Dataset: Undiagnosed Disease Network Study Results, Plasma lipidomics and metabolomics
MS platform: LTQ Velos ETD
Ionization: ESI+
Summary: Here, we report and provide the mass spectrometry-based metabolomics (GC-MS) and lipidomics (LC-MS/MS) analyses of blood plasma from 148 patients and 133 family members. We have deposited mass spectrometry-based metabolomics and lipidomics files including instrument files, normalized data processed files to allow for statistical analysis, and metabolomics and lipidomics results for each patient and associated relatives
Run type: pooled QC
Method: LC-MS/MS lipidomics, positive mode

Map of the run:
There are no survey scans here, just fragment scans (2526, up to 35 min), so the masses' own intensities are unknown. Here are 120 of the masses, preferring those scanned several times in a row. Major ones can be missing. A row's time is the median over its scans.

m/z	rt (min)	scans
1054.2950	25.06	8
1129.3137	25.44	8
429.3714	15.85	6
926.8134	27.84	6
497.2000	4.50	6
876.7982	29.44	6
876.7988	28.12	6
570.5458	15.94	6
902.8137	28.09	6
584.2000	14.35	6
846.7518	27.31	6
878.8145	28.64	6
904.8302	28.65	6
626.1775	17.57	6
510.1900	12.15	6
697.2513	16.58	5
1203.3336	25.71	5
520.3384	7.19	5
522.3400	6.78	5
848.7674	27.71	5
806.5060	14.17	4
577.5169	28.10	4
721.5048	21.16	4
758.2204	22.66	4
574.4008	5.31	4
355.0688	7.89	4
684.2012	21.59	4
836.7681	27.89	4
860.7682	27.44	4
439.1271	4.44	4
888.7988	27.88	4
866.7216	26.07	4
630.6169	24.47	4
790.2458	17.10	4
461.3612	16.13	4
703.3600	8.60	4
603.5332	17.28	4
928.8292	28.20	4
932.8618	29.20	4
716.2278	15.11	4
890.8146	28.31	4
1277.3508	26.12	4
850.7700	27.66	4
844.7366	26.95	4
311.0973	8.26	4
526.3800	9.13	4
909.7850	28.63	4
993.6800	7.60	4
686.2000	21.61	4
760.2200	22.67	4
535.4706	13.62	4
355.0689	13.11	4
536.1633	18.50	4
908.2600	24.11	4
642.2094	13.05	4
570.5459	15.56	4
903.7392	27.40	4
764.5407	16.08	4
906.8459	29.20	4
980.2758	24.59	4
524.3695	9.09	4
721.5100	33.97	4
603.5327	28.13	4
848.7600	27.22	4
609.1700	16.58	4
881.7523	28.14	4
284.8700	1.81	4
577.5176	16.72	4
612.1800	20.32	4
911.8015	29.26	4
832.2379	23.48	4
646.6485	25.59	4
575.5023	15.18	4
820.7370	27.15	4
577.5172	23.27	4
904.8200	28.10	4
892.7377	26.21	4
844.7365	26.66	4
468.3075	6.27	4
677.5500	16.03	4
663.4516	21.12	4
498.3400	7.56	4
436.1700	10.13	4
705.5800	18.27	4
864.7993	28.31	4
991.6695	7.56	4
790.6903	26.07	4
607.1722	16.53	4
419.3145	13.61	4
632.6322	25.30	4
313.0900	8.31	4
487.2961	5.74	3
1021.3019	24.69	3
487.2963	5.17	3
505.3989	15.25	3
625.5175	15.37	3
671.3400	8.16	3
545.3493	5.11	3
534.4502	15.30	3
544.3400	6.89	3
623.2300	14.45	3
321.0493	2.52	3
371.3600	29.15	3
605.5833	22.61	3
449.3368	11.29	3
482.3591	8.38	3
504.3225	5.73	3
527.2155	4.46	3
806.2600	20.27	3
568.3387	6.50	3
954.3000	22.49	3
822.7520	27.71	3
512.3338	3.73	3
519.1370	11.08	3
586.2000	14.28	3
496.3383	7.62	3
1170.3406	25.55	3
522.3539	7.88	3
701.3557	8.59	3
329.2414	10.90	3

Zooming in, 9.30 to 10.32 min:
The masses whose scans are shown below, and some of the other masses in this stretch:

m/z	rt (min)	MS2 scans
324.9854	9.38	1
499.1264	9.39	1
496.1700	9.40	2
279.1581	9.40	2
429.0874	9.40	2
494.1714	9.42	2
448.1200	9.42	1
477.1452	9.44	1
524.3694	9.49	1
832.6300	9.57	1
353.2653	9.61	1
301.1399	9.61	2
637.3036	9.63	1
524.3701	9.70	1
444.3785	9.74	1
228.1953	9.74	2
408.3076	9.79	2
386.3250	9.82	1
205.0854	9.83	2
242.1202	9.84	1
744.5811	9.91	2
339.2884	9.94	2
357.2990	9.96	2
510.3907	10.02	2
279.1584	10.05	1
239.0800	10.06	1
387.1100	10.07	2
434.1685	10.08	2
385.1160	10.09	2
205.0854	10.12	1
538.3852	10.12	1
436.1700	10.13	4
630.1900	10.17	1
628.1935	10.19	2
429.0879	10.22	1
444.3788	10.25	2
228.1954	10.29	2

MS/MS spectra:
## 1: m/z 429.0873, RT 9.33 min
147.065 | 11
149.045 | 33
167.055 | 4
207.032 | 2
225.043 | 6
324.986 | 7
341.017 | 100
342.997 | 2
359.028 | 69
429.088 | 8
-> Reads as siloxane background ion. Estimated probability 0.95.

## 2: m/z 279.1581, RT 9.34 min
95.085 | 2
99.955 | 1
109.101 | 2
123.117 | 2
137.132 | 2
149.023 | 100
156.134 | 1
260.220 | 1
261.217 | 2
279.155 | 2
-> [M+H]+ of C16H22O4; a weak lead is Dibutyl phthalate, CCCCOC(=O)c1ccccc1C(=O)OCCCC or something close to it. Estimated probability 0.52. Class: Benzene and substituted derivatives.
Peak formulas, by exact mass: 149.023 C8H5O3+

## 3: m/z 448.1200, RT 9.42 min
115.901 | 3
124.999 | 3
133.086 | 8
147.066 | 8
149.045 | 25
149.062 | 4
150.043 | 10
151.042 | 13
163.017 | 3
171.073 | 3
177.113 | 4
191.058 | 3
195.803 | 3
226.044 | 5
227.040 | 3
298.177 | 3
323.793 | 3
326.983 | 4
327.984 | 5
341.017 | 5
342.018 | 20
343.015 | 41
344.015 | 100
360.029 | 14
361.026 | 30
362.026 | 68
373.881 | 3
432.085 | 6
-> Low-mass fragments fit 149.045 C5H9O5+, 133.086 C6H13O3+.

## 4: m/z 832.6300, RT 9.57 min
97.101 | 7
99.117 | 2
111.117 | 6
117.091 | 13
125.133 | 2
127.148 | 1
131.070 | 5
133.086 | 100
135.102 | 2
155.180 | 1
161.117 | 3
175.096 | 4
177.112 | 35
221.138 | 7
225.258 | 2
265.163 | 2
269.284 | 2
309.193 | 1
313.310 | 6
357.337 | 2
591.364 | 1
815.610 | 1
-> [M+NH4]+ of C42H86O14; a weak lead is CCCCCCCCCCCCCCCCOCCOCCOCCOCCOCCOCCOCCOCCOCCOCCOCCOCCOCCO or something close to it. Estimated probability 0.56. Class: Organooxygen compounds.
Peak formulas, by exact mass: 97.101 C7H13+; 111.117 C8H15+; 117.091 C6H13O2+; 131.070 C6H11O3+; 133.086 C6H13O3+; 175.096 C8H15O4+; 177.112 C8H17O4+; 221.138 C10H21O5+; 313.310 C20H41O2+

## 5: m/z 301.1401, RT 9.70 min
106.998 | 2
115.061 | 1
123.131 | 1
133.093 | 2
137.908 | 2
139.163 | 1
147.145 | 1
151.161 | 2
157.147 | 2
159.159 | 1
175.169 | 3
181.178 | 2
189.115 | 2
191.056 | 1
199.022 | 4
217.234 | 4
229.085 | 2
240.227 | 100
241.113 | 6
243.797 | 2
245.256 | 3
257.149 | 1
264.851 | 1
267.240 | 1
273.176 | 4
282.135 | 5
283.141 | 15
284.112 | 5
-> Tentative composition C16H22NaO4+. A better scan would help confirm this.

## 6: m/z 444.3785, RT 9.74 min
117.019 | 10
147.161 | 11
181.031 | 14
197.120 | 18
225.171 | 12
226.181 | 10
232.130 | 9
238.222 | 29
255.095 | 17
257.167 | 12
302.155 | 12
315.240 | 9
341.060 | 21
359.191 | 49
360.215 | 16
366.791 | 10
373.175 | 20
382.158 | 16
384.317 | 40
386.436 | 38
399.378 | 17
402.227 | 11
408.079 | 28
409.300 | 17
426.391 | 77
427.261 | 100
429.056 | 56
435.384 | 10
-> Tentative composition C24H50N3O4+. A better scan would help confirm this. Much of the strong signal is not assigned to this ion.

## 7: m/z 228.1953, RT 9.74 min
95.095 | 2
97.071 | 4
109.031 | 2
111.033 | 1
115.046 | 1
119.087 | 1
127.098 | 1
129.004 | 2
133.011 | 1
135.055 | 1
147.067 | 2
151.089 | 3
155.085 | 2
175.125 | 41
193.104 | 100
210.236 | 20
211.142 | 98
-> Tentative composition C13H26NO2+. A better scan would help confirm this. Much of the strong signal is not assigned to this ion.

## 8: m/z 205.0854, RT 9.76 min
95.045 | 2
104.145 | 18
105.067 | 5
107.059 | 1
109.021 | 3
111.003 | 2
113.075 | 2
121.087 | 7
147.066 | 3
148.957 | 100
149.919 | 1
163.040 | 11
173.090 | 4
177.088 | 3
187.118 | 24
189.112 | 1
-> Tentative composition C12H13O3+. A better scan would help confirm this. Much of the strong signal is not assigned to this ion.

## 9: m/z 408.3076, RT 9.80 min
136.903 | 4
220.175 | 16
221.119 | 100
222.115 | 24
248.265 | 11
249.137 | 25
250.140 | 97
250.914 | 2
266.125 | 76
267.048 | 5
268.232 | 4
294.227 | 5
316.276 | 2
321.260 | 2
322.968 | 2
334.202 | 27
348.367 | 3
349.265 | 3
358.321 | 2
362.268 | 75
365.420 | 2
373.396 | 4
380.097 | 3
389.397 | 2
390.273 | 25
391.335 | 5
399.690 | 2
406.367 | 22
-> Ion formula C22H43NNaO4+; adduct and structure open. Another ion of the same compound would help confirm this.

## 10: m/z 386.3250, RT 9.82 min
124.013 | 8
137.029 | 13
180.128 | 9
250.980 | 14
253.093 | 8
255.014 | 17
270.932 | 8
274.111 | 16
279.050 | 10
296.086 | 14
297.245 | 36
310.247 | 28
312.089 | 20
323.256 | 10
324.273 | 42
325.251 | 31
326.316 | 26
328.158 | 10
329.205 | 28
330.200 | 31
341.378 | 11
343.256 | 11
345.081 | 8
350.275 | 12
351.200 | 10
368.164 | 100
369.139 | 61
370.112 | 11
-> Tentative composition C22H44NO4+.

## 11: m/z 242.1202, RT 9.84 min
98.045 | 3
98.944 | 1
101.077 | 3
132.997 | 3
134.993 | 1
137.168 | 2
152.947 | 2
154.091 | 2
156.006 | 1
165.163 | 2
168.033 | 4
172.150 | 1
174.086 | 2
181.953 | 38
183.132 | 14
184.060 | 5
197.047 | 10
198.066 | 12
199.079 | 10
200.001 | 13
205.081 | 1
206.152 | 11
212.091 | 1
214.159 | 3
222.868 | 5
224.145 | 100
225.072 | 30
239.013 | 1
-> Tentative composition C12H20NO2S+. A better scan would help confirm this. Much of the strong signal is not assigned to this ion.

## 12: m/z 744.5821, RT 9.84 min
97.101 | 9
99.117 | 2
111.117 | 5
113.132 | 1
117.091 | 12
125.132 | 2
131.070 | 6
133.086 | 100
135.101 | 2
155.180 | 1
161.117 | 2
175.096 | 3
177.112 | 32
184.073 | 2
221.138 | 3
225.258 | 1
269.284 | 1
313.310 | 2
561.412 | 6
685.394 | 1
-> [M+NH4]+ of C38H78O12; a weak lead is CCCCCCCCCCCCCCCCOCCOCCOCCOCCOCCOCCOCCOCCOCCOCCOCCO or something close to it. Estimated probability 0.62. Class: Organooxygen compounds.
Peak formulas, by exact mass: 97.101 C7H13+; 111.117 C8H15+; 117.091 C6H13O2+; 131.070 C6H11O3+; 133.086 C6H13O3+; 177.112 C8H17O4+

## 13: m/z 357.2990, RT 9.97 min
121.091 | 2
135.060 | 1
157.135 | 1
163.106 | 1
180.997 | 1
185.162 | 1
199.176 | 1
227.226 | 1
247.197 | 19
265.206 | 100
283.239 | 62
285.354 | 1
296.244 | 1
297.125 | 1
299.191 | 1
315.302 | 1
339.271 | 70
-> Ion formula C21H41O4+; adduct and structure open. A better scan would help confirm this. Much of the strong signal is not assigned to this ion.

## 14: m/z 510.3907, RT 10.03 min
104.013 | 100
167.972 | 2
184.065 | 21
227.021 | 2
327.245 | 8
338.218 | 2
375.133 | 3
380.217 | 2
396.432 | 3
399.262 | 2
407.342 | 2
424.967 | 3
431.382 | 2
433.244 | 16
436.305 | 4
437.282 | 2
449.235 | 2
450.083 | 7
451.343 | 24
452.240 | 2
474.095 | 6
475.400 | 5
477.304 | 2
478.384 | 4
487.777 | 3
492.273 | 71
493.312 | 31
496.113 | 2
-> Tentative composition C26H57NO6P+. Estimated probability 0.54.

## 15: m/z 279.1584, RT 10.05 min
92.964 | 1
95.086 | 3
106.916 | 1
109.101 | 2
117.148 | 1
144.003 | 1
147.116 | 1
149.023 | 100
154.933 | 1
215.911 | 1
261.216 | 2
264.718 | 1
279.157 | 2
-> [M+H]+ of C16H22O4; a weak lead is Dibutyl phthalate, CCCCOC(=O)c1ccccc1C(=O)OCCCC or something close to it. Estimated probability 0.52. Class: Benzene and substituted derivatives.
Peak formulas, by exact mass: 149.023 C8H5O3+; 279.157 C16H23O4+ precursor

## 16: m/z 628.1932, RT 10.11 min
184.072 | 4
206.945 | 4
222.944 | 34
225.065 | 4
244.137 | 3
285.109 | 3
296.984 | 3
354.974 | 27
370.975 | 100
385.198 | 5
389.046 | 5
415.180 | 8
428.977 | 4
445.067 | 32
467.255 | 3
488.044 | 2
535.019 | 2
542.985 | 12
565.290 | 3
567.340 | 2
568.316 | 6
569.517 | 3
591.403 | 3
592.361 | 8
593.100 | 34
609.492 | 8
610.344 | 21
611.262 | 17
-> Reads as siloxane background ion. A better scan would help confirm this. Estimated probability 0.93.

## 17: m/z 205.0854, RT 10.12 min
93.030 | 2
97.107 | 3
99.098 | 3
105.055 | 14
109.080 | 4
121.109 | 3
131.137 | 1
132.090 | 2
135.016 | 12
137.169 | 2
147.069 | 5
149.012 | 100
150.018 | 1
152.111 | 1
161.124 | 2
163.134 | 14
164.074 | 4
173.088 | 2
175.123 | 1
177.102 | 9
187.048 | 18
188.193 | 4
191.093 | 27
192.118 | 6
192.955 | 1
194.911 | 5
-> Tentative composition C12H13O3+. Much of the strong signal is not assigned to this ion.

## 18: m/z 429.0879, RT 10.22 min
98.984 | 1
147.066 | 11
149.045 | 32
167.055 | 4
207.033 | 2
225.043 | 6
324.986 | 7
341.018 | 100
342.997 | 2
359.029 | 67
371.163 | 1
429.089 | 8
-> Reads as siloxane background ion. Estimated probability 0.95.

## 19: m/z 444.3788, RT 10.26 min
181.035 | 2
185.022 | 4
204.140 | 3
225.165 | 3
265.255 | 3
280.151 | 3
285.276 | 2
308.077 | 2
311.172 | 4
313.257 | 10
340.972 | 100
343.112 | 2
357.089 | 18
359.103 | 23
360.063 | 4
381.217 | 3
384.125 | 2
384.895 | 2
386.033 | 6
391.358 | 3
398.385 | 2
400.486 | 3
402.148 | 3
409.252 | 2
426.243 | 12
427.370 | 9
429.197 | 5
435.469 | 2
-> Reads as siloxane background ion. A better scan would help confirm this. Estimated probability 0.93.

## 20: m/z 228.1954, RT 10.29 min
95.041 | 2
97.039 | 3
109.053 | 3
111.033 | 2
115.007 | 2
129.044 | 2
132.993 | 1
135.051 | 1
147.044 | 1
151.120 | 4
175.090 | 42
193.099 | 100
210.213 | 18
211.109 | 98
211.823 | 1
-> Tentative composition C13H26NO2+. A better scan would help confirm this. Much of the strong signal is not assigned to this ion.

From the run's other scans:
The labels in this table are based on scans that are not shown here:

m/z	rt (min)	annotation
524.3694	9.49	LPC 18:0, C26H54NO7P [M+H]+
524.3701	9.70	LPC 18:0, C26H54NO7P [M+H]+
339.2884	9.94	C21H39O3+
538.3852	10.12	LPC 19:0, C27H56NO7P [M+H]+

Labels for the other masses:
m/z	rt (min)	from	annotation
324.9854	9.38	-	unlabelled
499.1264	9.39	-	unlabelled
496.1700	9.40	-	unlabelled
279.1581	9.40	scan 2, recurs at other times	tentatively Dibutyl phthalate or an isomer, C16H22O4 [M+H]+, usually a lab contaminant (perhaps background, or a peak's tail)
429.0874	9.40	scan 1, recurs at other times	probably a siloxane background ion (perhaps background, or a peak's tail)
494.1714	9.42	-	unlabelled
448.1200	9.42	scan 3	unlabelled
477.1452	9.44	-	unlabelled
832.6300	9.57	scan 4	tentatively CCCCCCCCCCCCCCCCOCCOCCOCCOCCOCCOCCOCCOCCOCCOCCOCCOCCOCCO or an isomer, C42H86O14 [M+NH4]+, usually a lab contaminant
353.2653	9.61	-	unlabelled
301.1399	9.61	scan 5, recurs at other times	tentatively C16H22NaO4+ (perhaps background, or a peak's tail)
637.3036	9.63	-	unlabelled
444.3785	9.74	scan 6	tentatively C24H50N3O4+ (the spectrum may be mixed)
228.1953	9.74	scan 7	tentatively C13H26NO2+ (the spectrum may be mixed)
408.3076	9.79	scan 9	probably C22H43NNaO4+
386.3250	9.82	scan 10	tentatively C22H44NO4+
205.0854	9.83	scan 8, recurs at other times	tentatively C12H13O3+ (the spectrum may be mixed) (perhaps background, or a peak's tail)
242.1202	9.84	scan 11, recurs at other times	tentatively C12H20NO2S+ (the spectrum may be mixed) (perhaps background, or a peak's tail)
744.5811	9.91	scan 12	tentatively CCCCCCCCCCCCCCCCOCCOCCOCCOCCOCCOCCOCCOCCOCCOCCOCCO or an isomer, C38H78O12 [M+NH4]+, usually a lab contaminant
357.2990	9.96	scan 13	probably C21H41O4+ (the spectrum may be mixed)
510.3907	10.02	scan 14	tentatively C26H57NO6P+
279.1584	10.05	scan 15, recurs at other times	tentatively Dibutyl phthalate or an isomer, C16H22O4 [M+H]+, usually a lab contaminant (perhaps background, or a peak's tail)
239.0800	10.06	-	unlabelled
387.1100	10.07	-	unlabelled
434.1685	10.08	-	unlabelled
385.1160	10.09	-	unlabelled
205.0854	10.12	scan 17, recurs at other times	tentatively C12H13O3+ (the spectrum may be mixed) (perhaps background, or a peak's tail)
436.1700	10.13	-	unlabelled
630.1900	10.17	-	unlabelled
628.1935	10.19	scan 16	probably a siloxane background ion
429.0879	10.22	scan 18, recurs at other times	probably a siloxane background ion (perhaps background, or a peak's tail)
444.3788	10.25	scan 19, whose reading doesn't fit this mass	unlabelled
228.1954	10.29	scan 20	tentatively C13H26NO2+ (the spectrum may be mixed)